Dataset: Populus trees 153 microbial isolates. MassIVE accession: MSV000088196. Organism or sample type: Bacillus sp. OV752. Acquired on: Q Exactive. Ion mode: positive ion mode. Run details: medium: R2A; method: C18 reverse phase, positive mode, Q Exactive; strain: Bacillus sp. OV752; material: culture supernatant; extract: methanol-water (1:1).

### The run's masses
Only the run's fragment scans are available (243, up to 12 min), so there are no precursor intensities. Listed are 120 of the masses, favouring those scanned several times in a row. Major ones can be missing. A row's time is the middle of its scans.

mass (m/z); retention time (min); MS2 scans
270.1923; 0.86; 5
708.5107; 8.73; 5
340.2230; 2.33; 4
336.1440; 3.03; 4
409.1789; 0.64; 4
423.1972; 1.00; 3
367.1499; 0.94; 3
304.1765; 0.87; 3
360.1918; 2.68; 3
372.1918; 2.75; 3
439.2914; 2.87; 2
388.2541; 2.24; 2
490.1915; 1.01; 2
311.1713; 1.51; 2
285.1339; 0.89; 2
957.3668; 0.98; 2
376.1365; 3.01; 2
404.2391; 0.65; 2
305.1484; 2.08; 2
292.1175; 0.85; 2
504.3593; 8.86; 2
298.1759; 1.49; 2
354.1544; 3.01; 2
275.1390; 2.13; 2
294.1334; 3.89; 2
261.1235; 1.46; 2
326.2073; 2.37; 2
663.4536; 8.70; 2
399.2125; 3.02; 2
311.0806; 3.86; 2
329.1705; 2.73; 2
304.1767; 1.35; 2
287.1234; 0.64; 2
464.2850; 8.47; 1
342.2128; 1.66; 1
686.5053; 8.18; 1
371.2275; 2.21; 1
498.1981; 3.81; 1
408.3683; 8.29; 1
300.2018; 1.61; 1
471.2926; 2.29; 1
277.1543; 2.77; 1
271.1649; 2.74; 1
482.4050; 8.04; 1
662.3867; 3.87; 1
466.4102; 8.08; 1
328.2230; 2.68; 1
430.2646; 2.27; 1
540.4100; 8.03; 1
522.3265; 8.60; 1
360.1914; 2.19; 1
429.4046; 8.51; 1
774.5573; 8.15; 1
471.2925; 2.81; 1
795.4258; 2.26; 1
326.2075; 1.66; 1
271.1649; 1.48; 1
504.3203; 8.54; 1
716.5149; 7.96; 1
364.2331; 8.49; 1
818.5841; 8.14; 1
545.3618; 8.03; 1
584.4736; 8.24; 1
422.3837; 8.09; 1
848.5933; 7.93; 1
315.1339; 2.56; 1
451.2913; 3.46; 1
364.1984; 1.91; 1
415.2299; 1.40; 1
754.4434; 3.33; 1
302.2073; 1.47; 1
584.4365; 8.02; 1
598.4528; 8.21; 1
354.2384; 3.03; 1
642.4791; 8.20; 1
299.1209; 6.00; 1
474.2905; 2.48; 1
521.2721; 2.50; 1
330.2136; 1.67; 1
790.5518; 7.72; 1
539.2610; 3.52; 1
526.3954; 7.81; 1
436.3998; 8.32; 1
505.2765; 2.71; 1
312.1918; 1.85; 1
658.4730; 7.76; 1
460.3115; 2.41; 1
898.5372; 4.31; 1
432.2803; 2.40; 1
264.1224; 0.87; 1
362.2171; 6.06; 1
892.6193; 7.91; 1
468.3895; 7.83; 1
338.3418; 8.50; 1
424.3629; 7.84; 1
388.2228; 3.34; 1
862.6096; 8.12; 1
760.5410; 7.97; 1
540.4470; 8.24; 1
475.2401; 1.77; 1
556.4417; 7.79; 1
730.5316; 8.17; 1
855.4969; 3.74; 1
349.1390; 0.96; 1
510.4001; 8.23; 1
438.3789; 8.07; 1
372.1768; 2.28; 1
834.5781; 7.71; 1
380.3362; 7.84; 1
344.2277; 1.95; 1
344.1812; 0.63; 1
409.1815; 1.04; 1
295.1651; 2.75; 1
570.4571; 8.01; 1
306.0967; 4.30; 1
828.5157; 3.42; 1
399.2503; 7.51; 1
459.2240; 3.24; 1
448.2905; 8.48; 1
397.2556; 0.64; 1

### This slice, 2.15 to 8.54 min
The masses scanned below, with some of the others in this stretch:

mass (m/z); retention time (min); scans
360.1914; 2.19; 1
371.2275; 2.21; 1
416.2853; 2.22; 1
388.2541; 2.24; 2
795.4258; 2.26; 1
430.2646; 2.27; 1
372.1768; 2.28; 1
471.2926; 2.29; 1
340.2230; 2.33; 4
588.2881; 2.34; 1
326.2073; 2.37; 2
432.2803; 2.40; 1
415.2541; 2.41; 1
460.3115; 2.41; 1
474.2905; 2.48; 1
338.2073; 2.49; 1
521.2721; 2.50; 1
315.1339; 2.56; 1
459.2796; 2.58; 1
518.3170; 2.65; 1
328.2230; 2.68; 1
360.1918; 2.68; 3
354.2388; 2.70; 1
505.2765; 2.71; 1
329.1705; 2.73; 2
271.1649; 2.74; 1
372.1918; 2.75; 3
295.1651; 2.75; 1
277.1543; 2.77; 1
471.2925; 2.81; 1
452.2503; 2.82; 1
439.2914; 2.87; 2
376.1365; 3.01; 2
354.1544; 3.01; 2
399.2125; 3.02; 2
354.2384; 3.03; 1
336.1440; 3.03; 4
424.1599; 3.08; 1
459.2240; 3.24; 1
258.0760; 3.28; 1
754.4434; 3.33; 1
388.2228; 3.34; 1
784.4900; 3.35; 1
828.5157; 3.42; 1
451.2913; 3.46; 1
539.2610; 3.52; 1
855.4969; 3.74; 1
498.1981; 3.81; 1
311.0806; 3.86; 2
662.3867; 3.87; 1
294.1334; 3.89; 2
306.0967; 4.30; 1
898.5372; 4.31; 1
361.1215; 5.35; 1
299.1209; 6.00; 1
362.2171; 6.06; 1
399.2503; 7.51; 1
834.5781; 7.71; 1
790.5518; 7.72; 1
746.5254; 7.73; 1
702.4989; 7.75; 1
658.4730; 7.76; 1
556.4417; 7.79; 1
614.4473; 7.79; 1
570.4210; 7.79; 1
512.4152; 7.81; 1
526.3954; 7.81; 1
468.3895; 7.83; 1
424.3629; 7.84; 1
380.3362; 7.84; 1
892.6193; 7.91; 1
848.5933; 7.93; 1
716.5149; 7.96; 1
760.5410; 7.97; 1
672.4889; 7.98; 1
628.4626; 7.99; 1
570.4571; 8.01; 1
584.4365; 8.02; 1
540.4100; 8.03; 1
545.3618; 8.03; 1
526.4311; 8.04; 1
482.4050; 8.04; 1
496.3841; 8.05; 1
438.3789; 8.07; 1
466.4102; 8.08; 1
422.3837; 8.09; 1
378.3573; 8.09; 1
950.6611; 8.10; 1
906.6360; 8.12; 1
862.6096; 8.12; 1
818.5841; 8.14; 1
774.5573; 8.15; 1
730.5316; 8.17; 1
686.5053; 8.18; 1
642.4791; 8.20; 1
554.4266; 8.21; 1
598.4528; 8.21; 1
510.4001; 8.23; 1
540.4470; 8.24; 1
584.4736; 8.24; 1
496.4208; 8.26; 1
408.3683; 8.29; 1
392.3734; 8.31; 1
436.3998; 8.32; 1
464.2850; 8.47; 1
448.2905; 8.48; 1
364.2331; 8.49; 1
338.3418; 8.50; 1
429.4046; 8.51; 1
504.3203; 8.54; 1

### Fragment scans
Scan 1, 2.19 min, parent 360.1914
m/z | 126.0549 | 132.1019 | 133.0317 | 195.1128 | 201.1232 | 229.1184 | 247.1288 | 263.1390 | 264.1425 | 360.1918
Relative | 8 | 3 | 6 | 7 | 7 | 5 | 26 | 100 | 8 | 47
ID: [M+H]+ of C19H25N3O4; a weak lead is Pro-Pro-Phe, O=C(O)C(Cc1ccccc1)NC(=O)C1CCCN1C(=O)C1CCCN1 or something close to it.
Annotated peaks: m/z 126.0549 C6H8NO2+; m/z 195.1128 C10H15N2O2+ loss of C9H11NO2; m/z 201.1232 C9H17N2O3+ loss of C10H9NO; m/z 229.1184 C10H17N2O4+ loss of C9H9N; m/z 263.1390 C14H19N2O3+ loss of C5H7NO; m/z 360.1918 C19H26N3O4+ (precursor)

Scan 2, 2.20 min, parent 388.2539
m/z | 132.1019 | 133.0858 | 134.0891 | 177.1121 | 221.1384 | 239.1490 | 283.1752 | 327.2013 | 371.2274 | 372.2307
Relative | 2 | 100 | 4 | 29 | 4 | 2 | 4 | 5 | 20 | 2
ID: Octaethylene glycol, OCCOCCOCCOCCOCCOCCOCCOCCO; C16H34O9, [M+NH4]+. No standard was run.
Annotated peaks: m/z 283.1752 C12H27O7+ loss of C4H11NO2; m/z 327.2013 C14H31O8+ loss of C2H7NO; m/z 371.2274 C16H35O9+ loss of NH3
Candidates for C16H34O9 [M+NH4]+, with the chance of each: Octaethylene glycol, OCCOCCOCCOCCOCCOCCOCCOCCO 0.92; not listed 0.08

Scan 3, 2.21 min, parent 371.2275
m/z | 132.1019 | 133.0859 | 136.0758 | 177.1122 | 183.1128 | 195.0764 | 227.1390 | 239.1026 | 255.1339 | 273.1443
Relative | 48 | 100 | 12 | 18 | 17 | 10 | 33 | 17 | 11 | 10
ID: Appears at about the same time as scan 2, and together they fit one molecule, C16H34O9, as [M+NH4]+ there and [M+H]+ here. That would make the ion C16H35O9+.

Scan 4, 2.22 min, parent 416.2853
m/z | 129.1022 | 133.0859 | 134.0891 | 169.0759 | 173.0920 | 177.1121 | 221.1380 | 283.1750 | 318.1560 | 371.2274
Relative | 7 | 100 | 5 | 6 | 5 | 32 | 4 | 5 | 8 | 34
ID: Ion C18H42NO9+, likely [M+NH4]+ of C18H38O9; structure open. This scan alone may not settle the call.
Annotated peaks: m/z 221.1380 C10H21O5+; m/z 283.1750 C12H27O7+ loss of C6H15NO2; m/z 371.2274 C16H35O9+ loss of C2H7N

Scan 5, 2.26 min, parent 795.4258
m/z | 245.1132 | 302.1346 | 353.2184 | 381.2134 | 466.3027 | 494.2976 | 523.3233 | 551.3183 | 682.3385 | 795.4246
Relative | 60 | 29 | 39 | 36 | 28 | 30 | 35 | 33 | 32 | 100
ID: Not annotated.

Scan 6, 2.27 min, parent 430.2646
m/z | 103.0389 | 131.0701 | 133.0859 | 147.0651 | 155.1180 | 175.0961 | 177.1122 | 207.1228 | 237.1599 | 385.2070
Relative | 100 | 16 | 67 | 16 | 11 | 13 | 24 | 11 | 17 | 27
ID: Ion C18H40NO10+, likely [M+NH4]+ of C18H36O10; structure open.
Annotated peaks: m/z 103.0389 C4H7O3+; m/z 131.0701 C6H11O3+; m/z 147.0651 C6H11O4+; m/z 175.0961 C8H15O4+; m/z 207.1228 C9H19O5+; m/z 385.2070 C16H33O10+ loss of C2H7N

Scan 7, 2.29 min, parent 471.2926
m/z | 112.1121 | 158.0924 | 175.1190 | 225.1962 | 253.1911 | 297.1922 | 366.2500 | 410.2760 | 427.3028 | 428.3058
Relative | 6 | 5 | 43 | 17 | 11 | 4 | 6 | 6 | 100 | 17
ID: Neutral losses: CO2 to 427.3028. By mass alone: 112.1121 C7H14N+.

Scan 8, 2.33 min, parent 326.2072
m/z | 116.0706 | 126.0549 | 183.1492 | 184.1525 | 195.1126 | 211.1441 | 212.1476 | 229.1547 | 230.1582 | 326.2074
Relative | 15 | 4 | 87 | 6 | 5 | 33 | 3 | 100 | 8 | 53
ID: Ion C16H28N3O4+, likely [M+H]+ of C16H27N3O4; structure open. Class: Polypeptides.
Annotated peaks: m/z 116.0706 C5H10NO2+; m/z 126.0549 C6H8NO2+; m/z 183.1492 C10H19N2O+ loss of C6H9NO3; m/z 195.1126 C10H15N2O2+ loss of C6H13NO2; m/z 211.1441 C11H19N2O2+ loss of C5H9NO2; m/z 229.1547 C11H21N2O3+ loss of C5H7NO; m/z 326.2074 C16H28N3O4+ (precursor)
Candidates for C16H27N3O4 [M+H]+, with the chance of each: Pro-Ile-Pro, CCC(C)C(NC(=O)C1CCCN1)C(=O)N1CCCC1C(=O)O 0.20; Pro-Pro-Ile, CCC(C)C(NC(=O)C1CCCN1C(=O)C1CCCN1)C(=O)O 0.11; Pro-Leu-Pro, CC(C)CC(NC(=O)C1CCCN1)C(=O)N1CCCC1C(=O)O 0.08; Pro-Pro-Leu, CC(C)CC(NC(=O)C1CCCN1C(=O)C1CCCN1)C(=O)O 0.05; not listed 0.56

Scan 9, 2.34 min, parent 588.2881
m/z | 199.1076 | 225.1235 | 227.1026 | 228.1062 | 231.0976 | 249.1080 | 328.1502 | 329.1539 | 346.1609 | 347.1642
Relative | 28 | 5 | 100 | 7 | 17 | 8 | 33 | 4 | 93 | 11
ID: [M+H]+ of C25H41N5O11; a weak lead is CC(C)CC(N)C(=O)N1CCCC1C(=O)NC(CCC(=O)O)C(=O)NC(C(=O)NC(CCC(=O)O)C(=O)O)C(C)O or something close to it.
Annotated peaks: m/z 199.1076 C9H15N2O3+; m/z 225.1235 C11H17N2O3+; m/z 227.1026 C10H15N2O4+; m/z 231.0976 C9H15N2O5+; m/z 249.1080 C9H17N2O6+; m/z 328.1502 C14H22N3O6+; m/z 346.1609 C14H24N3O7+

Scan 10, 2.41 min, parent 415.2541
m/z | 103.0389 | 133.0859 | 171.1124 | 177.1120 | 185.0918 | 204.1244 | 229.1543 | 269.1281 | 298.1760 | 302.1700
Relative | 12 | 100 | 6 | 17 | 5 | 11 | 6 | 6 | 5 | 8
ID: Likely Nonaethylene glycol, OCCOCCOCCOCCOCCOCCOCCOCCOCCO (C18H38O10, [M+H]+).
Annotated peaks: m/z 103.0389 C4H7O3+
Candidates for C18H38O10 [M+H]+, with the chance of each: Nonaethylene glycol, OCCOCCOCCOCCOCCOCCOCCOCCOCCO 0.83; not listed 0.17

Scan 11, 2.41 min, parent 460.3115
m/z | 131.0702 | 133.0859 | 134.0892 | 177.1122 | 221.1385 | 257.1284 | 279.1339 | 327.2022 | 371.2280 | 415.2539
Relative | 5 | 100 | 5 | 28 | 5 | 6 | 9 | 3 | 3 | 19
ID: Tentative composition C20H46NO10+.
Annotated peaks: m/z 131.0702 C6H11O3+; m/z 221.1385 C10H21O5+; m/z 415.2539 C18H39O10+ loss of C2H7N
Candidates for C20H42O10 [M+NH4]+, with the chance of each: PEG-10EO, CCOCCOCCOCCOCCOCCOCCOCCOCCOCCO 0.11; CCC(O)COCCOCCOCCOCCOCCOCCOCCOCCO 0.04; not listed 0.85

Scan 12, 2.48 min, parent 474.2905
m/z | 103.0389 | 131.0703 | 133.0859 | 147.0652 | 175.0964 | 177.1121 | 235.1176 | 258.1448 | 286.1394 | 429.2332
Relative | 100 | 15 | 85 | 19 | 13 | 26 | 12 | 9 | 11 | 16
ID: Ion C20H44NO11+, likely [M+NH4]+ of C20H40O11; structure open.
Annotated peaks: m/z 103.0389 C4H7O3+; m/z 131.0703 C6H11O3+; m/z 147.0652 C6H11O4+; m/z 175.0964 C8H15O4+; m/z 235.1176 C10H19O6+; m/z 429.2332 C18H37O11+ loss of C2H7N
Candidates for C20H40O11 [M+NH4]+, with the chance of each: CCOC(=O)COCCOCCOCCOCCOCCOCCOCCOCCO (in silico) 0.19; not listed 0.81

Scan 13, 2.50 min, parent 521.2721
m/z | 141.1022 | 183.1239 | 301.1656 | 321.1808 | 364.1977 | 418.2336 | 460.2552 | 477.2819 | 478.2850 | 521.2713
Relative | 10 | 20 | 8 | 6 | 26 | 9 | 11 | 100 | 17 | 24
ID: Tentative composition C24H37N6O7+.
Annotated peaks: m/z 141.1022 C7H13N2O+; m/z 183.1239 C8H15N4O+; m/z 321.1808 C17H25N2O4+; m/z 364.1977 C17H26N5O4+ loss of C7H11NO3; m/z 418.2336 C22H32N3O5+ loss of C2H5N3O2; m/z 460.2552 C23H34N5O5+ loss of CH3NO2; m/z 477.2819 C23H37N6O5+ loss of CO2; m/z 521.2713 C24H37N6O7+ (precursor)

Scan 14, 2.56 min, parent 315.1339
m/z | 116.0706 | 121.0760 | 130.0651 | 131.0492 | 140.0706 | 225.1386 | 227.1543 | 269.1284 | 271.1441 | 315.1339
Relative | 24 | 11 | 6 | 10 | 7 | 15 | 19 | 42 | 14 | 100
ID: Ion C17H19N2O4+, likely [M+H]+ of C17H18N2O4; structure open.
Annotated peaks: m/z 116.0706 C5H10NO2+ loss of C12H9NO2; m/z 121.0760 C7H9N2+ loss of C10H10O4; m/z 130.0651 C9H8N+ loss of C8H11NO4; m/z 131.0492 C9H7O+ loss of C8H12N2O3; m/z 140.0706 C7H10NO2+ loss of C10H9NO2; m/z 225.1386 C15H17N2+ loss of C2H2O4; m/z 227.1543 C15H19N2+ loss of C2O4; m/z 269.1284 C16H17N2O2+ loss of CH2O2; m/z 271.1441 C16H19N2O2+ loss of CO2; m/z 315.1339 C17H19N2O4+ (precursor)

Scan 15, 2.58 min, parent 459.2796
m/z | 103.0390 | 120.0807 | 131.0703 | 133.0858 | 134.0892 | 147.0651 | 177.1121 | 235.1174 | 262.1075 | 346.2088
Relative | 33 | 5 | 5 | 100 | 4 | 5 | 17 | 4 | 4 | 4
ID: Likely decaethylene glycol, OCCOCCOCCOCCOCCOCCOCCOCCOCCOCCO (C20H42O11, [M+H]+).
Annotated peaks: m/z 103.0390 C4H7O3+; m/z 131.0703 C6H11O3+; m/z 147.0651 C6H11O4+
Candidates for C20H42O11 [M+H]+, with the chance of each: decaethylene glycol, OCCOCCOCCOCCOCCOCCOCCOCCOCCOCCO 0.83; not listed 0.17

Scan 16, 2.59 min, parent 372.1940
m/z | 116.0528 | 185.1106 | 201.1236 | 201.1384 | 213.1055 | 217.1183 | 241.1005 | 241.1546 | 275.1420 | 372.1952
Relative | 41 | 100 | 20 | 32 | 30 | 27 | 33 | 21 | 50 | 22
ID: Tentative composition C17H30N3O4S+. This scan alone may not settle the call.
Annotated peaks: m/z 116.0528 C5H10NS+; m/z 185.1106 C9H17N2S+ loss of C8H13NO4; m/z 201.1236 C9H17N2O3+ loss of C8H13NOS; m/z 201.1384 C13H17N2+; m/z 213.1055 C10H17N2OS+ loss of C7H13NO3; m/z 217.1183 C9H17N2O4+ loss of C8H13NS; m/z 241.1005 C11H17N2O2S+ loss of C6H13NO2; m/z 241.1546 C12H21N2O3+ loss of C5H9NOS; m/z 275.1420 C12H23N2O3S+ loss of C5H7NO; m/z 372.1952 C17H30N3O4S+ (precursor)

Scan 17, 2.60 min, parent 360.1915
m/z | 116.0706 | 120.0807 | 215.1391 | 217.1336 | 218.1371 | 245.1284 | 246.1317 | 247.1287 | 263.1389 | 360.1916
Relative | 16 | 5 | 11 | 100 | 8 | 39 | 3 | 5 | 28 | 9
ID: [M+H]+ of C19H25N3O4; probably Pro-Phe-Pro, O=C(NC(Cc1ccccc1)C(=O)N1CCCC1C(=O)O)C1CCCN1 or a near isomer.
Annotated peaks: m/z 116.0706 C5H10NO2+; m/z 120.0807 C8H10N+; m/z 215.1391 C10H19N2O3+ loss of C9H7NO; m/z 217.1336 C13H17N2O+ loss of C6H9NO3; m/z 245.1284 C14H17N2O2+ loss of C5H9NO2; m/z 263.1389 C14H19N2O3+ loss of C5H7NO; m/z 360.1916 C19H26N3O4+ (precursor)

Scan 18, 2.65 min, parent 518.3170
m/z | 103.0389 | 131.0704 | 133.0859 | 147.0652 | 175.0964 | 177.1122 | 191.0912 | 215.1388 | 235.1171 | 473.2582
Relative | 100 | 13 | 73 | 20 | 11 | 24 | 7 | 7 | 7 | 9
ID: Ion C22H48NO12+, likely [M+NH4]+ of C22H44O12; structure open.
Annotated peaks: m/z 103.0389 C4H7O3+; m/z 131.0704 C6H11O3+; m/z 147.0652 C6H11O4+; m/z 175.0964 C8H15O4+; m/z 191.0912 C8H15O5+; m/z 235.1171 C10H19O6+; m/z 473.2582 C20H41O12+ loss of C2H7N
Candidates for C22H44O12 [M+NH4]+, with the chance of each: CCOC(=O)COCCOCCOCCOCCOCCOCCOCCOCCOCCO (in silico) 0.12; not listed 0.88

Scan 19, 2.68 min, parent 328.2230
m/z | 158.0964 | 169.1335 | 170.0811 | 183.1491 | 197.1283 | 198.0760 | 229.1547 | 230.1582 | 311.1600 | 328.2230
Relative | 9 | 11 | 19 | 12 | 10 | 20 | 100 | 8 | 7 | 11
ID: Ion C16H30N3O4+, likely [M+H]+ of C16H29N3O4; structure open.
Annotated peaks: m/z 158.0964 C11H12N+; m/z 169.1335 C9H17N2O+ loss of C7H13NO3; m/z 170.0811 C8H12NO3+ loss of C8H18N2O; m/z 183.1491 C10H19N2O+ loss of C6H11NO3; m/z 197.1283 C10H17N2O2+ loss of C6H13NO2; m/z 198.0760 C9H12NO4+ loss of C7H18N2; m/z 229.1547 C11H21N2O3+ loss of C5H9NO; m/z 328.2230 C16H30N3O4+ (precursor)
Candidates for C16H29N3O4 [M+H]+, with the chance of each: Diprotin B, CC(C)CC(NC(=O)C1CCCN1C(=O)C(N)C(C)C)C(=O)O 0.19; CCC(C)C(NC(=O)C1CCCN1C(=O)C(N)C(C)C)C(=O)O 0.09; not listed 0.72

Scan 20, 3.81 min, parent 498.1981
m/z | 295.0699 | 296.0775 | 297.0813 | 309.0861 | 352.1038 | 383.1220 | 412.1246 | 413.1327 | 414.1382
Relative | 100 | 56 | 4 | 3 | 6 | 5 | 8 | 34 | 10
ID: Formula candidates: C23H32NO11+, score 0.66. Under C23H32NO11+: fragment formulas: 412.1246 C18H22NO10+, 352.1038 C16H18NO8+, 296.0775 C13H14NO7+.

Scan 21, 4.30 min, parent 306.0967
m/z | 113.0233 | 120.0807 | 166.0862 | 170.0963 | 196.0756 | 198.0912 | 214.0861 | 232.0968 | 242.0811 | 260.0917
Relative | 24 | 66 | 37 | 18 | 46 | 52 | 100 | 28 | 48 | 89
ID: The ion is C15H16NO6+. Class: Carboxylic acids and derivatives.
Annotated peaks: m/z 113.0233 C5H5O3+ loss of C10H11NO3; m/z 120.0807 C8H10N+ loss of C7H6O6; m/z 166.0862 C9H12NO2+ loss of C6H4O4; m/z 170.0963 C12H12N+ loss of C3H4O6; m/z 196.0756 C13H10NO+ loss of C2H6O5; m/z 198.0912 C13H12NO+ loss of C2H4O5; m/z 214.0861 C13H12NO2+ loss of C2H4O4; m/z 232.0968 C13H14NO3+ loss of C2H2O3; m/z 242.0811 C14H12NO3+ loss of CH2O2 + H2O; m/z 260.0917 C14H14NO4+ loss of CH2O2

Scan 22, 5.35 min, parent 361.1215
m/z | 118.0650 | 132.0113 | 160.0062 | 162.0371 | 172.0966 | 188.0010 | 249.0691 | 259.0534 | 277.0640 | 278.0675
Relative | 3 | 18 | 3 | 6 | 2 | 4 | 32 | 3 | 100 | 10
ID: Ion C18H21N2O4S+, likely [M+H]+ of C18H20N2O4S; structure open.
Annotated peaks: m/z 132.0113 C4H6NO2S+; m/z 162.0371 C9H8NS+ loss of C9H13NO4; m/z 249.0691 C12H13N2O2S+ loss of C6H8O2; m/z 277.0640 C13H13N2O3S+ loss of C5H8O

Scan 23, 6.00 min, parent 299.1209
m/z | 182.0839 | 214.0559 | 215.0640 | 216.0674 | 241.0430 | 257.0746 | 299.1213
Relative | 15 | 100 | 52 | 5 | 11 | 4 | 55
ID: Ion C17H19N2OS+, likely [M+H]+ of C17H18N2OS; structure open.
Annotated peaks: m/z 182.0839 C12H10N2+•; m/z 214.0559 C12H10N2S+•; m/z 215.0640 C12H11N2S+ loss of C5H8O; m/z 241.0430 C13H9N2OS+ loss of C4H10; m/z 299.1213 C17H19N2OS+ (precursor)

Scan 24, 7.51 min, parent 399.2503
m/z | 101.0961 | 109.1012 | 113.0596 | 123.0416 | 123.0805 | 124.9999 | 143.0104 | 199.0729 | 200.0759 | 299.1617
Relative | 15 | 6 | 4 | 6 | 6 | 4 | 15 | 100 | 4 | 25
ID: Tentative: Tri(butoxyethyl)phosphate (C18H39O7P, [M+H]+), C(C)CCOCCOP(=O)(OCCOCCCC)OCCOCCCC, or a close isomer.
Annotated peaks: m/z 124.9999 C2H6O4P+; m/z 143.0104 C2H8O5P+; m/z 199.0729 C6H16O5P+; m/z 299.1617 C12H28O6P+ loss of C6H12O

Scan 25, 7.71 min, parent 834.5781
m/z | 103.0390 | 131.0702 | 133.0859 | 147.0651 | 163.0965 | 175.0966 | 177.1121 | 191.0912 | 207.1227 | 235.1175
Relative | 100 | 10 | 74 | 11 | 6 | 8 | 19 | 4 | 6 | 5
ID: By mass alone: 131.0702 C6H11O3+, 103.0390 C4H7O3+.

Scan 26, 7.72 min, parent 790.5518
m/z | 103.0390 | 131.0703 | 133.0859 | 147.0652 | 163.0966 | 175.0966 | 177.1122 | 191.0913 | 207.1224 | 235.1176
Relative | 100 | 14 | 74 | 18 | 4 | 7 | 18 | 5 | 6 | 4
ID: Ion C38H80NO15+, likely [M+NH4]+ of C38H76O15; structure open.
Annotated peaks: m/z 103.0390 C4H7O3+; m/z 131.0703 C6H11O3+; m/z 147.0652 C6H11O4+; m/z 163.0966 C7H15O4+; m/z 175.0966 C8H15O4+; m/z 191.0913 C8H15O5+; m/z 207.1224 C9H19O5+; m/z 235.1176 C10H19O6+
Candidates for C38H76O15 [M+NH4]+, with the chance of each: CCCCCCCCOCCOCCOCCOCCOCCOCCOCCOCCOCCOCCOCCOCCOCC(=O)OC(C)(C)C 0.11; CCCCCCCCCCCCOCCOCCOCCOCCOCCOCCOCCOCCOCCOCCOCCOCCOCC(=O)O 0.04; not listed 0.85

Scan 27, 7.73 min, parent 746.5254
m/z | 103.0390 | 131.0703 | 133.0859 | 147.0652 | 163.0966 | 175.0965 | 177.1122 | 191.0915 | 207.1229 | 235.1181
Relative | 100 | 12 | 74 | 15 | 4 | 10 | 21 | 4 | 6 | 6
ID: Ion C36H76NO14+, likely [M+NH4]+ of C36H72O14; structure open.
Annotated peaks: m/z 103.0390 C4H7O3+; m/z 131.0703 C6H11O3+; m/z 147.0652 C6H11O4+; m/z 163.0966 C7H15O4+; m/z 175.0965 C8H15O4+; m/z 191.0915 C8H15O5+; m/z 207.1229 C9H19O5+; m/z 235.1181 C10H19O6+
Candidates for C36H72O14 [M+NH4]+, with the chance of each: CCCCCCCCCCCCOCCOCCOCCOCCOCCOCCOCCOCCOCCOCCOCCOCC(=O)O 0.21; CCCCCCCCOCCOCCOCCOCCOCCOCCOCCOCCOCCOCCOCCOCC(=O)OC(C)(C)C 0.19; not listed 0.60

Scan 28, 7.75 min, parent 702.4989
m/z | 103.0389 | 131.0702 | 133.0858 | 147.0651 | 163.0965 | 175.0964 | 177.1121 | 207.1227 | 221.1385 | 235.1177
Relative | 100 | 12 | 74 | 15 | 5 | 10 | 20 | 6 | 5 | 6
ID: Ion C34H72NO13+, likely [M+NH4]+ of C34H68O13; structure open.
Annotated peaks: m/z 103.0389 C4H7O3+; m/z 131.0702 C6H11O3+; m/z 147.0651 C6H11O4+; m/z 163.0965 C7H15O4+; m/z 175.0964 C8H15O4+; m/z 207.1227 C9H19O5+; m/z 221.1385 C10H21O5+; m/z 235.1177 C10H19O6+
Candidates for C34H68O13 [M+NH4]+, with the chance of each: CCCCCCCCOCCOCCOCCOCCOCCOCCOCCOCCOCCOCCOCC(=O)OC(C)(C)C 0.19; CCCCCCCCCCCCOCCOCCOCCOCCOCCOCCOCCOCCOCCOCCOCC(=O)O 0.10; CCCCCCCCCCCCOC(=O)COCCOCCOCCOCCOCCOCCOCCOCCOCCOCCO (in silico) 0.03; not listed 0.68

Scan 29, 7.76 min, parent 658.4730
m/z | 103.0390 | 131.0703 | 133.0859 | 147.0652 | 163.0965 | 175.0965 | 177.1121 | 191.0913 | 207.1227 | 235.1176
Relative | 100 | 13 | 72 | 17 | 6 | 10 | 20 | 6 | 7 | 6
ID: Ion C32H68NO12+, likely [M+NH4]+ of C32H64O12; structure open.
Annotated peaks: m/z 103.0390 C4H7O3+; m/z 131.0703 C6H11O3+; m/z 147.0652 C6H11O4+; m/z 163.0965 C7H15O4+; m/z 175.0965 C8H15O4+; m/z 191.0913 C8H15O5+; m/z 207.1227 C9H19O5+; m/z 235.1176 C10H19O6+
Candidates for C32H64O12 [M+NH4]+, with the chance of each: CCCCCCCCCCCCOCCOCCOCCOCCOCCOCCOCCOCCOCCOCC(=O)O 0.16; CCCCCCCCOCCOCCOCCOCCOCCOCCOCCOCCOCCOCC(=O)OC(C)(C)C 0.13; CCCCCCCCCCCCOC(=O)COCCOCCOCCOCCOCCOCCOCCOCCOCCO (in silico) 0.04; not listed 0.67

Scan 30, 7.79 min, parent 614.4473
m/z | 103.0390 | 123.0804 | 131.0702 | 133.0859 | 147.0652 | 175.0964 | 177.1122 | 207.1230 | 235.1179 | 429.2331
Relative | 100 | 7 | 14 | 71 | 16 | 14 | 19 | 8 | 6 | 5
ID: Ion C30H64NO11+, likely [M+NH4]+ of C30H60O11; structure open. Class: Carboxylic acids and derivatives.
Annotated peaks: m/z 103.0390 C4H7O3+; m/z 123.0804 C8H11O+; m/z 131.0702 C6H11O3+; m/z 147.0652 C6H11O4+; m/z 175.0964 C8H15O4+; m/z 207.1230 C9H19O5+; m/z 235.1179 C10H19O6+; m/z 429.2331 C18H37O11+ loss of C12H27N
Candidates for C30H60O11 [M+NH4]+, with the chance of each: CCCCCCCCCCCCOCCOCCOCCOCCOCCOCCOCCOCCOCC(=O)O 0.23; CCCCCCCCOCCOCCOCCOCCOCCOCCOCCOCCOCC(=O)OC(C)(C)C 0.19; not listed 0.58

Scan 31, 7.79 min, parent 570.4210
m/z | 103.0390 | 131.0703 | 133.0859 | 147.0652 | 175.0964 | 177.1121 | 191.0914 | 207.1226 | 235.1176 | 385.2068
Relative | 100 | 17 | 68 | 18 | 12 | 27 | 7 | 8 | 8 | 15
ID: Ion C28H60NO10+, likely [M+NH4]+ of C28H56O10; structure open.
Annotated peaks: m/z 103.0390 C4H7O3+; m/z 131.0703 C6H11O3+; m/z 147.0652 C6H11O4+; m/z 175.0964 C8H15O4+; m/z 191.0914 C8H15O5+; m/z 207.1226 C9H19O5+; m/z 235.1176 C10H19O6+; m/z 385.2068 C16H33O10+ loss of C12H27N
Candidates for C28H56O10 [M+NH4]+, with the chance of each: CCCCCCCCOCCOCCOCCOCCOCCOCCOCCOCC(=O)OC(C)(C)C 0.06; CCCCCCCCCCCCOCCOCCOCCOCCOCCOCCOCCOCC(=O)O 0.06; CCCCCCCCCCCCOC(=O)COCCOCCOCCOCCOCCOCCOCCO (in silico) 0.03; not listed 0.85

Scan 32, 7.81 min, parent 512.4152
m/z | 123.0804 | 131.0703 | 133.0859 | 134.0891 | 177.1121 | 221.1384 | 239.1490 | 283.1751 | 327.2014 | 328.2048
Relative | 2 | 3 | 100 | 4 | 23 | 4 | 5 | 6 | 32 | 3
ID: Ion C26H58NO8+, likely [M+NH4]+ of C26H54O8; structure open.
Annotated peaks: m/z 239.1490 C10H23O6+; m/z 283.1751 C12H27O7+; m/z 327.2014 C14H31O8+ loss of C12H27N
Candidates for C26H54O8 [M+NH4]+, with the chance of each: Dodecylheptaglycol, CCCCCCCCCCCCOCCOCCOCCOCCOCCOCCOCCO 0.38; CCCCCCCCCCC(C)OCCOCCOCCOCCOCCOCCOCCO (in silico) 0.04; CCCCCCCC(CCCC)OCCOCCOCCOCCOCCOCCOCCO 0.04; not listed 0.54

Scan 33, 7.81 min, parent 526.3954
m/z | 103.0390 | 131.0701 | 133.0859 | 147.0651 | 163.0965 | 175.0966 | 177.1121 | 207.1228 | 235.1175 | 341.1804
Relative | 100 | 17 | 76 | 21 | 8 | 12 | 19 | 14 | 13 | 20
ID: Ion C26H56NO9+, likely [M+NH4]+ of C26H52O9; structure open.
Annotated peaks: m/z 103.0390 C4H7O3+; m/z 131.0701 C6H11O3+; m/z 147.0651 C6H11O4+; m/z 163.0965 C7H15O4+; m/z 175.0966 C8H15O4+; m/z 207.1228 C9H19O5+; m/z 235.1175 C10H19O6+; m/z 341.1804 C14H29O9+ loss of C12H27N

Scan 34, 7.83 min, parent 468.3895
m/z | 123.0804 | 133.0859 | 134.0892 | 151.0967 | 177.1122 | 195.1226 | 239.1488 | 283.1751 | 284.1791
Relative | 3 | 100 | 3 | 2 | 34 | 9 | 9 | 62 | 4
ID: Ion C24H54NO7+, likely [M+NH4]+ of C24H50O7; structure open.
Annotated peaks: m/z 195.1226 C8H19O5+; m/z 239.1488 C10H23O6+; m/z 283.1751 C12H27O7+ loss of C12H27N

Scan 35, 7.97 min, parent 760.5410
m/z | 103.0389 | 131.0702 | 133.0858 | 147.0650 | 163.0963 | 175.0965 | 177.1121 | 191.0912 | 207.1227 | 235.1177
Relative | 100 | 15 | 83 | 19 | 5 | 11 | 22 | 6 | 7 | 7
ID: Ion C37H78NO14+, likely [M+NH4]+ of C37H74O14; structure open.
Annotated peaks: m/z 103.0389 C4H7O3+; m/z 131.0702 C6H11O3+; m/z 147.0650 C6H11O4+; m/z 163.0963 C7H15O4+; m/z 175.0965 C8H15O4+; m/z 191.0912 C8H15O5+; m/z 207.1227 C9H19O5+; m/z 235.1177 C10H19O6+
Candidates for C37H74O14 [M+NH4]+, with the chance of each: CCCCCCCCCCCCCOCCOCCOCCOCCOCCOCCOCCOCCOCCOCCOCCOCC(=O)O 0.18; CCCCCCCCCCCCCOC(=O)COCCOCCOCCOCCOCCOCCOCCOCCOCCOCCOCCO (in silico) 0.03; not listed 0.79

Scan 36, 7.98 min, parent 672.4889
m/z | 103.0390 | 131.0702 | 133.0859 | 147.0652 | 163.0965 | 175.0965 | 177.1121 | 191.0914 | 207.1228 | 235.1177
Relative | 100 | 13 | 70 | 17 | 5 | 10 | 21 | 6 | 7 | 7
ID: Ion C33H70NO12+, likely [M+NH4]+ of C33H66O12; structure open.
Annotated peaks: m/z 103.0390 C4H7O3+; m/z 131.0702 C6H11O3+; m/z 147.0652 C6H11O4+; m/z 163.0965 C7H15O4+; m/z 175.0965 C8H15O4+; m/z 191.0914 C8H15O5+; m/z 207.1228 C9H19O5+; m/z 235.1177 C10H19O6+
Candidates for C33H66O12 [M+NH4]+, with the chance of each: CCCCCCCCCCCCCOCCOCCOCCOCCOCCOCCOCCOCCOCCOCC(=O)O 0.34; CCCCCCCCCCCCCOC(=O)COCCOCCOCCOCCOCCOCCOCCOCCOCCO (in silico) 0.04; not listed 0.62

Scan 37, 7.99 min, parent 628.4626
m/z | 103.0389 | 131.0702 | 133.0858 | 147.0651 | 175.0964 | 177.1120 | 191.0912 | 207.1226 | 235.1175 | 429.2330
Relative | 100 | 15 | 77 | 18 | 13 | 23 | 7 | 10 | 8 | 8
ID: Ion C31H66NO11+, likely [M+NH4]+ of C31H62O11; structure open.
Annotated peaks: m/z 103.0389 C4H7O3+; m/z 131.0702 C6H11O3+; m/z 147.0651 C6H11O4+; m/z 175.0964 C8H15O4+; m/z 191.0912 C8H15O5+; m/z 207.1226 C9H19O5+; m/z 235.1175 C10H19O6+; m/z 429.2330 C18H37O11+ loss of C13H29N
Candidates for C31H62O11 [M+NH4]+, with the chance of each: CCCCCCCCCCCCCOCCOCCOCCOCCOCCOCCOCCOCCOCC(=O)O 0.19; not listed 0.81

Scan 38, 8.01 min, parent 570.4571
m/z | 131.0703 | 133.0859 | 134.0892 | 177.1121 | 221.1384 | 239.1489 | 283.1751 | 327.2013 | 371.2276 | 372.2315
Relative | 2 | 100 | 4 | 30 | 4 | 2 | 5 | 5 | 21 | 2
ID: Ion C29H64NO9+, likely [M+NH4]+ of C29H60O9; structure open.
Annotated peaks: m/z 221.1384 C10H21O5+; m/z 283.1751 C12H27O7+; m/z 327.2013 C14H31O8+; m/z 371.2276 C16H35O9+ loss of C13H29N
Candidates for C29H60O9 [M+NH4]+, with the chance of each: CCCCCCCCCCCC(C)OCCOCCOCCOCCOCCOCCOCCOCCO 0.27; CCCCCCCCCCCCCOCCOCCOCCOCCOCCOCCOCCOCCO 0.18; not listed 0.55

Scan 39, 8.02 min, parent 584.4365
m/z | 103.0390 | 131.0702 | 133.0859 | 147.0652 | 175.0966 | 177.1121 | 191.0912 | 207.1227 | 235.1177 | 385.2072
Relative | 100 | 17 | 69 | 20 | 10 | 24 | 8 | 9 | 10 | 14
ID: Ion C29H62NO10+, likely [M+NH4]+ of C29H58O10; structure open.
Annotated peaks: m/z 103.0390 C4H7O3+; m/z 131.0702 C6H11O3+; m/z 147.0652 C6H11O4+; m/z 175.0966 C8H15O4+; m/z 191.0912 C8H15O5+; m/z 207.1227 C9H19O5+; m/z 235.1177 C10H19O6+; m/z 385.2072 C16H33O10+ loss of C13H29N
Candidates for C29H58O10 [M+NH4]+, with the chance of each: CCCCCCCCCCCCCOCCOCCOCCOCCOCCOCCOCCOCC(=O)O 0.21; not listed 0.79

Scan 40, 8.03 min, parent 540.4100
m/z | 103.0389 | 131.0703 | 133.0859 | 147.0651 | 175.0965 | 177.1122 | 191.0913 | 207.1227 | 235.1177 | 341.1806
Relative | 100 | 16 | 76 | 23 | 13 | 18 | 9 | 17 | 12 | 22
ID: Ion C27H58NO9+, likely [M+NH4]+ of C27H54O9; structure open. Class: Carboxylic acids and derivatives.
Annotated peaks: m/z 103.0389 C4H7O3+; m/z 131.0703 C6H11O3+; m/z 147.0651 C6H11O4+; m/z 175.0965 C8H15O4+; m/z 191.0913 C8H15O5+; m/z 207.1227 C9H19O5+; m/z 235.1177 C10H19O6+; m/z 341.1806 C14H29O9+ loss of C13H29N

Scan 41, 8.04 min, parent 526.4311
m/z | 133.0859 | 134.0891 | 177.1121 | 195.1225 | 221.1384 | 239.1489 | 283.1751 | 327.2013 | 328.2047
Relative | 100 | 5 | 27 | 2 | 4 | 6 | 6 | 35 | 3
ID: Ion C27H60NO8+, likely [M+NH4]+ of C27H56O8; structure open.
Annotated peaks: m/z 239.1489 C10H23O6+; m/z 283.1751 C12H27O7+; m/z 327.2013 C14H31O8+ loss of C13H29N
Candidates for C27H56O8 [M+NH4]+, with the chance of each: CCCCCCCCCCCCCOCCOCCOCCOCCOCCOCCOCCO 0.17; CCCCCCCCCCCC(C)OCCOCCOCCOCCOCCOCCOCCO (in silico) 0.09; not listed 0.74

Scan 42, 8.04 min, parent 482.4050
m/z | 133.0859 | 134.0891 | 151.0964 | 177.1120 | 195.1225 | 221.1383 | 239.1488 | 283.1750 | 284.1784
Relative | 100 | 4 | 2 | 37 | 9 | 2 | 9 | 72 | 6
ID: Ion C25H56NO7+, likely [M+NH4]+ of C25H52O7; structure open.
Annotated peaks: m/z 195.1225 C8H19O5+; m/z 239.1488 C10H23O6+; m/z 283.1750 C12H27O7+ loss of C13H29N
Candidates for C25H52O7 [M+NH4]+, with the chance of each: CCCCCCCCCCCCCOCCOCCOCCOCCOCCOCCO 0.24; CCCCCCCCCCCC(C)OCCOCCOCCOCCOCCOCCO (in silico) 0.08; not listed 0.68

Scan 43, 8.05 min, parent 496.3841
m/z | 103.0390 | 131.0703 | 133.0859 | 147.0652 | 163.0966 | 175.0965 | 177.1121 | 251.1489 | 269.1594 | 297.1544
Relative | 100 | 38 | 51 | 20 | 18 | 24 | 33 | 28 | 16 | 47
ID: Ion C25H54NO8+, likely [M+NH4]+ of C25H50O8; structure open.
Annotated peaks: m/z 103.0390 C4H7O3+; m/z 131.0703 C6H11O3+; m/z 147.0652 C6H11O4+; m/z 163.0966 C7H15O4+; m/z 175.0965 C8H15O4+; m/z 251.1489 C11H23O6+; m/z 269.1594 C11H25O7+; m/z 297.1544 C12H25O8+ loss of C13H29N

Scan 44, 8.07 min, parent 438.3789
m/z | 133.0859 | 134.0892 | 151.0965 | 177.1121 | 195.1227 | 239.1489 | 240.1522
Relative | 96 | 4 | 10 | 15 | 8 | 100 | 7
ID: Ion C23H52NO6+, likely [M+NH4]+ of C23H48O6; structure open.
Annotated peaks: m/z 151.0965 C6H15O4+; m/z 195.1227 C8H19O5+; m/z 239.1489 C10H23O6+ loss of C13H29N
Candidates for C23H48O6 [M+NH4]+, with the chance of each: 2-[2-[2-[2-(2-tridecoxyethoxy)ethoxy]ethoxy]ethoxy]ethanol, CCCCCCCCCCCCCOCCOCCOCCOCCOCCO 0.13; CCCCCCCCCCCC(C)OCCOCCOCCOCCOCCO (in silico) 0.12; not listed 0.75

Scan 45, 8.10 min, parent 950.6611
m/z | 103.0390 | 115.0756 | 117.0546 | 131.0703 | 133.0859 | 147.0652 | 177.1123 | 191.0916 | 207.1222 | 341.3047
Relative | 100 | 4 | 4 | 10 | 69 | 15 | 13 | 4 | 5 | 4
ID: By mass alone: 131.0703 C6H11O3+, 103.0390 C4H7O3+.

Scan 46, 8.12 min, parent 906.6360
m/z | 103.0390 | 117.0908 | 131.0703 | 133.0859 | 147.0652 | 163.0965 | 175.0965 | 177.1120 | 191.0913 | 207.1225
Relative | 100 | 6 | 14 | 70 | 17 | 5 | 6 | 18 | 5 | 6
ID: By mass alone: 131.0703 C6H11O3+, 117.0908 C6H13O2+, 103.0390 C4H7O3+.

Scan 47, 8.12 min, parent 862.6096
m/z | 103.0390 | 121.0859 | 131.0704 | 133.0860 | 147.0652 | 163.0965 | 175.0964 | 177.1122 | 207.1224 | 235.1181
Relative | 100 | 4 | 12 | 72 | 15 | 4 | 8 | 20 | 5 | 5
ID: By mass alone: 131.0704 C6H11O3+, 103.0390 C4H7O3+.

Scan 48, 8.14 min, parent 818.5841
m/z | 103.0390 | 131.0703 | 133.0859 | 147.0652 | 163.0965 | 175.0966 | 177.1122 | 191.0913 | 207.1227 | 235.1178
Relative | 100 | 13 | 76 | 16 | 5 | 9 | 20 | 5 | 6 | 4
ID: By mass alone: 131.0703 C6H11O3+, 103.0390 C4H7O3+.

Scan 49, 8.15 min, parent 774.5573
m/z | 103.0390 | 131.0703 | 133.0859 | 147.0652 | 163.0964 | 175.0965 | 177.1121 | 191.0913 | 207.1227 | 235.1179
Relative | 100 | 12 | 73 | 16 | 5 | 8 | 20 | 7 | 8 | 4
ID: Ion C38H80NO14+, likely [M+NH4]+ of C38H76O14; structure open. Class: Carboxylic acids and derivatives.
Annotated peaks: m/z 103.0390 C4H7O3+; m/z 131.0703 C6H11O3+; m/z 147.0652 C6H11O4+; m/z 163.0964 C7H15O4+; m/z 175.0965 C8H15O4+; m/z 191.0913 C8H15O5+; m/z 207.1227 C9H19O5+; m/z 235.1179 C10H19O6+
Candidates for C38H76O14 [M+NH4]+, with the chance of each: CCCCCCCCCCCCCCOCCOCCOCCOCCOCCOCCOCCOCCOCCOCCOCCOCC(=O)O 0.23; CCCCCCCCCCOCCOCCOCCOCCOCCOCCOCCOCCOCCOCCOCCOCC(=O)OC(C)(C)C 0.14; CCCCCCCCCCCCCCOC(=O)COCCOCCOCCOCCOCCOCCOCCOCCOCCOCCOCCO (in silico) 0.05; not listed 0.58

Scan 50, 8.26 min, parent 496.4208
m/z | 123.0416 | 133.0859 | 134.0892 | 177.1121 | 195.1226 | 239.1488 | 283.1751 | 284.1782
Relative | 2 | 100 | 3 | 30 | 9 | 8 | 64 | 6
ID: Ion C26H58NO7+, likely [M+NH4]+ of C26H54O7; structure open.
Annotated peaks: m/z 195.1226 C8H19O5+; m/z 239.1488 C10H23O6+; m/z 283.1751 C12H27O7+
Candidates for C26H54O7 [M+NH4]+, with the chance of each: 3,6,9,12,15,18-Hexaoxadotriacontan-1-ol, CCCCCCCCCCCCCCOCCOCCOCCOCCOCCOCCO 0.43; CCCCCCCCCCCCC(C)OCCOCCOCCOCCOCCOCCO (in silico) 0.07; not listed 0.50

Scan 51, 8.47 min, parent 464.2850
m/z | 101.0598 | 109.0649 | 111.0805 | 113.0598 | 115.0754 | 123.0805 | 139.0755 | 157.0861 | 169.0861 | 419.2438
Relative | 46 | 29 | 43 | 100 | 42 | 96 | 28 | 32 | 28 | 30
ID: Ion C22H42NO9+, likely [M+NH4]+ of C22H38O9; structure open.
Annotated peaks: m/z 101.0598 C5H9O2+; m/z 109.0649 C7H9O+; m/z 111.0805 C7H11O+; m/z 113.0598 C6H9O2+; m/z 115.0754 C6H11O2+; m/z 123.0805 C8H11O+; m/z 139.0755 C8H11O2+; m/z 157.0861 C8H13O3+; m/z 169.0861 C9H13O3+

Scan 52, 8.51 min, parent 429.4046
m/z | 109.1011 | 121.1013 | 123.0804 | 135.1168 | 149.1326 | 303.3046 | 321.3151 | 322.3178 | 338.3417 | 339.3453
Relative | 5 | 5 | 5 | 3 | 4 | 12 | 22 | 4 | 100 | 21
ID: Tentative composition C25H53N2O3+.
Annotated peaks: m/z 109.1011 C8H13+; m/z 121.1013 C9H13+; m/z 123.0804 C8H11O+; m/z 149.1326 C11H17+; m/z 303.3046 C22H39+; m/z 321.3151 C22H41O+; m/z 338.3417 C22H44NO+ loss of C3H9NO2

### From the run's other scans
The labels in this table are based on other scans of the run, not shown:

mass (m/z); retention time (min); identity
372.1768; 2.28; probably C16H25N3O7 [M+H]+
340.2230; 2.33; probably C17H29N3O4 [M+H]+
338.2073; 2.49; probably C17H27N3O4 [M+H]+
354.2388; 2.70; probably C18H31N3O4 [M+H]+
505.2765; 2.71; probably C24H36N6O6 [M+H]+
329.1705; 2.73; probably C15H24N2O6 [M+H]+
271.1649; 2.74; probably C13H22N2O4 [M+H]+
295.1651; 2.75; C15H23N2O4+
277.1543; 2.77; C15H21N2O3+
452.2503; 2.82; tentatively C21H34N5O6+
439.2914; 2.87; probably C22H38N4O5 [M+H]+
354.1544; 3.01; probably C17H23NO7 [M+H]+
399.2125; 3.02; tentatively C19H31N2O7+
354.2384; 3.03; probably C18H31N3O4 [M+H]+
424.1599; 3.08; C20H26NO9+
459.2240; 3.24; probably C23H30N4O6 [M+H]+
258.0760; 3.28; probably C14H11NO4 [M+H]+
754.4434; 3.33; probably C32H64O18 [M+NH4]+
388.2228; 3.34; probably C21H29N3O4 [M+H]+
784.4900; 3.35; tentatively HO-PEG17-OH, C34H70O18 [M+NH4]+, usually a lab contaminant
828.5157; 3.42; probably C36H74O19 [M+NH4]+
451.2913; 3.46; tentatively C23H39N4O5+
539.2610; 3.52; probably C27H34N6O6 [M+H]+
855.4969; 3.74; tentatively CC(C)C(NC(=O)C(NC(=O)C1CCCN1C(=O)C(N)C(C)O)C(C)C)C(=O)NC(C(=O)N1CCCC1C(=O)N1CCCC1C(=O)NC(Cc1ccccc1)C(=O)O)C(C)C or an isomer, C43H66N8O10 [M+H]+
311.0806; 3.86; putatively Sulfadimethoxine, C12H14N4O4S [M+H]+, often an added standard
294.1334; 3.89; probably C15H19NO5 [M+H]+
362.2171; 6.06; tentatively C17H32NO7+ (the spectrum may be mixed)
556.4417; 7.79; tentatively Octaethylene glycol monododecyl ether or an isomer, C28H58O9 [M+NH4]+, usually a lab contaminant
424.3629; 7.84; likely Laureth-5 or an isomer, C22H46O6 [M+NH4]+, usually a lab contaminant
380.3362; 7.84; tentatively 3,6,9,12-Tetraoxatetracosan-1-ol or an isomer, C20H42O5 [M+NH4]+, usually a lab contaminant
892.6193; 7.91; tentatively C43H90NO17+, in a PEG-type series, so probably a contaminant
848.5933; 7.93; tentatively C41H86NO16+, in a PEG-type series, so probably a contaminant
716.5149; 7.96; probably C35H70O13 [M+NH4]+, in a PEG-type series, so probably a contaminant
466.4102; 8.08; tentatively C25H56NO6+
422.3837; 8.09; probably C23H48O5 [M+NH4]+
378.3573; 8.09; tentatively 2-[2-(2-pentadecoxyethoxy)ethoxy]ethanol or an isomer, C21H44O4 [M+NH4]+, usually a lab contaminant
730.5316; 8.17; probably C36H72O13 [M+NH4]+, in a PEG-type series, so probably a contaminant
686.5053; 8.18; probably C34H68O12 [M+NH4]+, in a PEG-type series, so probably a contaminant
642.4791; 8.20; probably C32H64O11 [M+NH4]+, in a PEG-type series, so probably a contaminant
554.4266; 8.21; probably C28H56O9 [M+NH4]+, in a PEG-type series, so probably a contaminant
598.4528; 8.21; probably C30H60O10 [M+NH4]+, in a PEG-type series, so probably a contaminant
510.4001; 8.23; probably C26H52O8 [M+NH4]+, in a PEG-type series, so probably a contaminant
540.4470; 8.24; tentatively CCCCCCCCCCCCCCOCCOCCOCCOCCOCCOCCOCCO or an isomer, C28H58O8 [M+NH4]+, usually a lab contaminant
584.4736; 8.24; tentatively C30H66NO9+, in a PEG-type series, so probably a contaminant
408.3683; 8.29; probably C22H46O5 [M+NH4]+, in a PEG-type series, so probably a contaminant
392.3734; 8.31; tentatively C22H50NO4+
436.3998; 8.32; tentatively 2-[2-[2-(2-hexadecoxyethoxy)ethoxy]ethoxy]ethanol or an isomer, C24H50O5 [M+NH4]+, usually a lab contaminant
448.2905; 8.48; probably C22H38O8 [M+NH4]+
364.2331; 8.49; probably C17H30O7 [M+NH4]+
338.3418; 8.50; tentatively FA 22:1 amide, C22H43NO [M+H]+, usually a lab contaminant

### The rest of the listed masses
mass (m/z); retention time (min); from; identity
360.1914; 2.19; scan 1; tentatively Pro-Pro-Phe or an isomer, C19H25N3O4 [M+H]+
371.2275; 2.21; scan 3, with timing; probably [M+H]+ of the molecule that gives 388.2541 (Octaethylene glycol), usually a lab contaminant
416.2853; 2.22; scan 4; probably C18H38O9 [M+NH4]+
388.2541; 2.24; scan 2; Octaethylene glycol, C16H34O9 [M+NH4]+, usually a lab contaminant
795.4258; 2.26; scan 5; unassigned
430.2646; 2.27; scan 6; probably C18H36O10 [M+NH4]+, in a PEG-type series, so probably a contaminant
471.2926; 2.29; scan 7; unassigned
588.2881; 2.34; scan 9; tentatively CC(C)CC(N)C(=O)N1CCCC1C(=O)NC(CCC(=O)O)C(=O)NC(C(=O)NC(CCC(=O)O)C(=O)O)C(C)O or an isomer, C25H41N5O11 [M+H]+
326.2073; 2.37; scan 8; probably C16H27N3O4 [M+H]+
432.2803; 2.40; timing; probably [M+NH4]+ of the molecule that gives 415.2541 (likely Nonaethylene glycol), usually a lab contaminant
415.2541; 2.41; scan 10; likely Nonaethylene glycol, C18H38O10 [M+H]+, usually a lab contaminant
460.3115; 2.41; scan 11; tentatively C20H46NO10+
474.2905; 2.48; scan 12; probably C20H40O11 [M+NH4]+, in a PEG-type series, so probably a contaminant
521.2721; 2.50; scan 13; tentatively C24H37N6O7+
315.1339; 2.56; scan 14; probably C17H18N2O4 [M+H]+
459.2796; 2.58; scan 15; likely decaethylene glycol, C20H42O11 [M+H]+, usually a lab contaminant
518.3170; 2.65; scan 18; probably C22H44O12 [M+NH4]+, in a PEG-type series, so probably a contaminant
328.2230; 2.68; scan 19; probably C16H29N3O4 [M+H]+
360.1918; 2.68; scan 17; likely Pro-Phe-Pro or an isomer, C19H25N3O4 [M+H]+
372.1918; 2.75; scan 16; tentatively C17H30N3O4S+
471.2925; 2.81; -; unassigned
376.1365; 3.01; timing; probably [M+Na]+ of the molecule that gives 354.1544 (C17H23NO7)
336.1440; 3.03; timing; probably [M+H-H2O]+ of the molecule that gives 354.1544 (C17H23NO7)
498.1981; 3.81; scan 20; unassigned
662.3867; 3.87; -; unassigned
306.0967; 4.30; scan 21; C15H16NO6+
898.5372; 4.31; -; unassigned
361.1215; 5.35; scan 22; probably C18H20N2O4S [M+H]+
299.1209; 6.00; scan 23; probably C17H18N2OS [M+H]+
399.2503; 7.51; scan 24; tentatively Tri(butoxyethyl)phosphate or an isomer, C18H39O7P [M+H]+, usually a lab contaminant
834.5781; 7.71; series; probably a PEG-type polymer or detergent, in a series with steps of C2H4O
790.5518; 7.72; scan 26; probably C38H76O15 [M+NH4]+, in a PEG-type series, so probably a contaminant
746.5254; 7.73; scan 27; probably C36H72O14 [M+NH4]+, in a PEG-type series, so probably a contaminant
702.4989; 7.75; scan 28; probably C34H68O13 [M+NH4]+, in a PEG-type series, so probably a contaminant
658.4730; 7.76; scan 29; probably C32H64O12 [M+NH4]+, in a PEG-type series, so probably a contaminant
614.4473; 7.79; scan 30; probably C30H60O11 [M+NH4]+, in a PEG-type series, so probably a contaminant
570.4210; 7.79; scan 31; probably C28H56O10 [M+NH4]+, in a PEG-type series, so probably a contaminant
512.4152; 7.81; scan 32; probably C26H54O8 [M+NH4]+, in a PEG-type series, so probably a contaminant
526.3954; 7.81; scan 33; probably C26H52O9 [M+NH4]+, in a PEG-type series, so probably a contaminant
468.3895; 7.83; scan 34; probably C24H50O7 [M+NH4]+, in a PEG-type series, so probably a contaminant
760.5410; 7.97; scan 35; probably C37H74O14 [M+NH4]+, in a PEG-type series, so probably a contaminant
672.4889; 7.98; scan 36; probably C33H66O12 [M+NH4]+, in a PEG-type series, so probably a contaminant
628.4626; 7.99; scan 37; probably C31H62O11 [M+NH4]+, in a PEG-type series, so probably a contaminant
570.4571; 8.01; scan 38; probably C29H60O9 [M+NH4]+
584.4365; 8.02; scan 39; probably C29H58O10 [M+NH4]+, in a PEG-type series, so probably a contaminant
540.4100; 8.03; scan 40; probably C27H54O9 [M+NH4]+, in a PEG-type series, so probably a contaminant
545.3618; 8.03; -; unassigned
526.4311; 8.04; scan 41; probably C27H56O8 [M+NH4]+
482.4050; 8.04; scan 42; probably C25H52O7 [M+NH4]+
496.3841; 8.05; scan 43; probably C25H50O8 [M+NH4]+, in a PEG-type series, so probably a contaminant
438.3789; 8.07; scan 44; probably C23H48O6 [M+NH4]+
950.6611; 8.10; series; probably a PEG-type polymer or detergent, in a series with steps of C2H4O
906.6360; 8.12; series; probably a PEG-type polymer or detergent, in a series with steps of C2H4O
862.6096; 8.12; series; probably a PEG-type polymer or detergent, in a series with steps of C2H4O
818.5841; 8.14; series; probably a PEG-type polymer or detergent, in a series with steps of C2H4O
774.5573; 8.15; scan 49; probably C38H76O14 [M+NH4]+, in a PEG-type series, so probably a contaminant
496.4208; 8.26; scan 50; probably C26H54O7 [M+NH4]+, in a PEG-type series, so probably a contaminant
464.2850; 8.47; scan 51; probably C22H38O9 [M+NH4]+
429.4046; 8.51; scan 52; tentatively C25H53N2O3+
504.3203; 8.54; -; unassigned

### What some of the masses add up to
- At 2.24 min, 2 masses probably come from one molecule, Octaethylene glycol (C16H34O9), usually a lab contaminant: 388.2541 [M+NH4]+ and 371.2275 [M+H]+.
- At 2.41 min, 2 masses probably come from one molecule, likely Nonaethylene glycol (C18H38O10), usually a lab contaminant: 415.2541 [M+H]+ and 432.2803 [M+NH4]+.
- At 3.01 min, 3 masses probably come from one molecule, C17H23NO7: 354.1544 [M+H]+, 376.1365 [M+Na]+ and 336.1440 [M+H-H2O]+.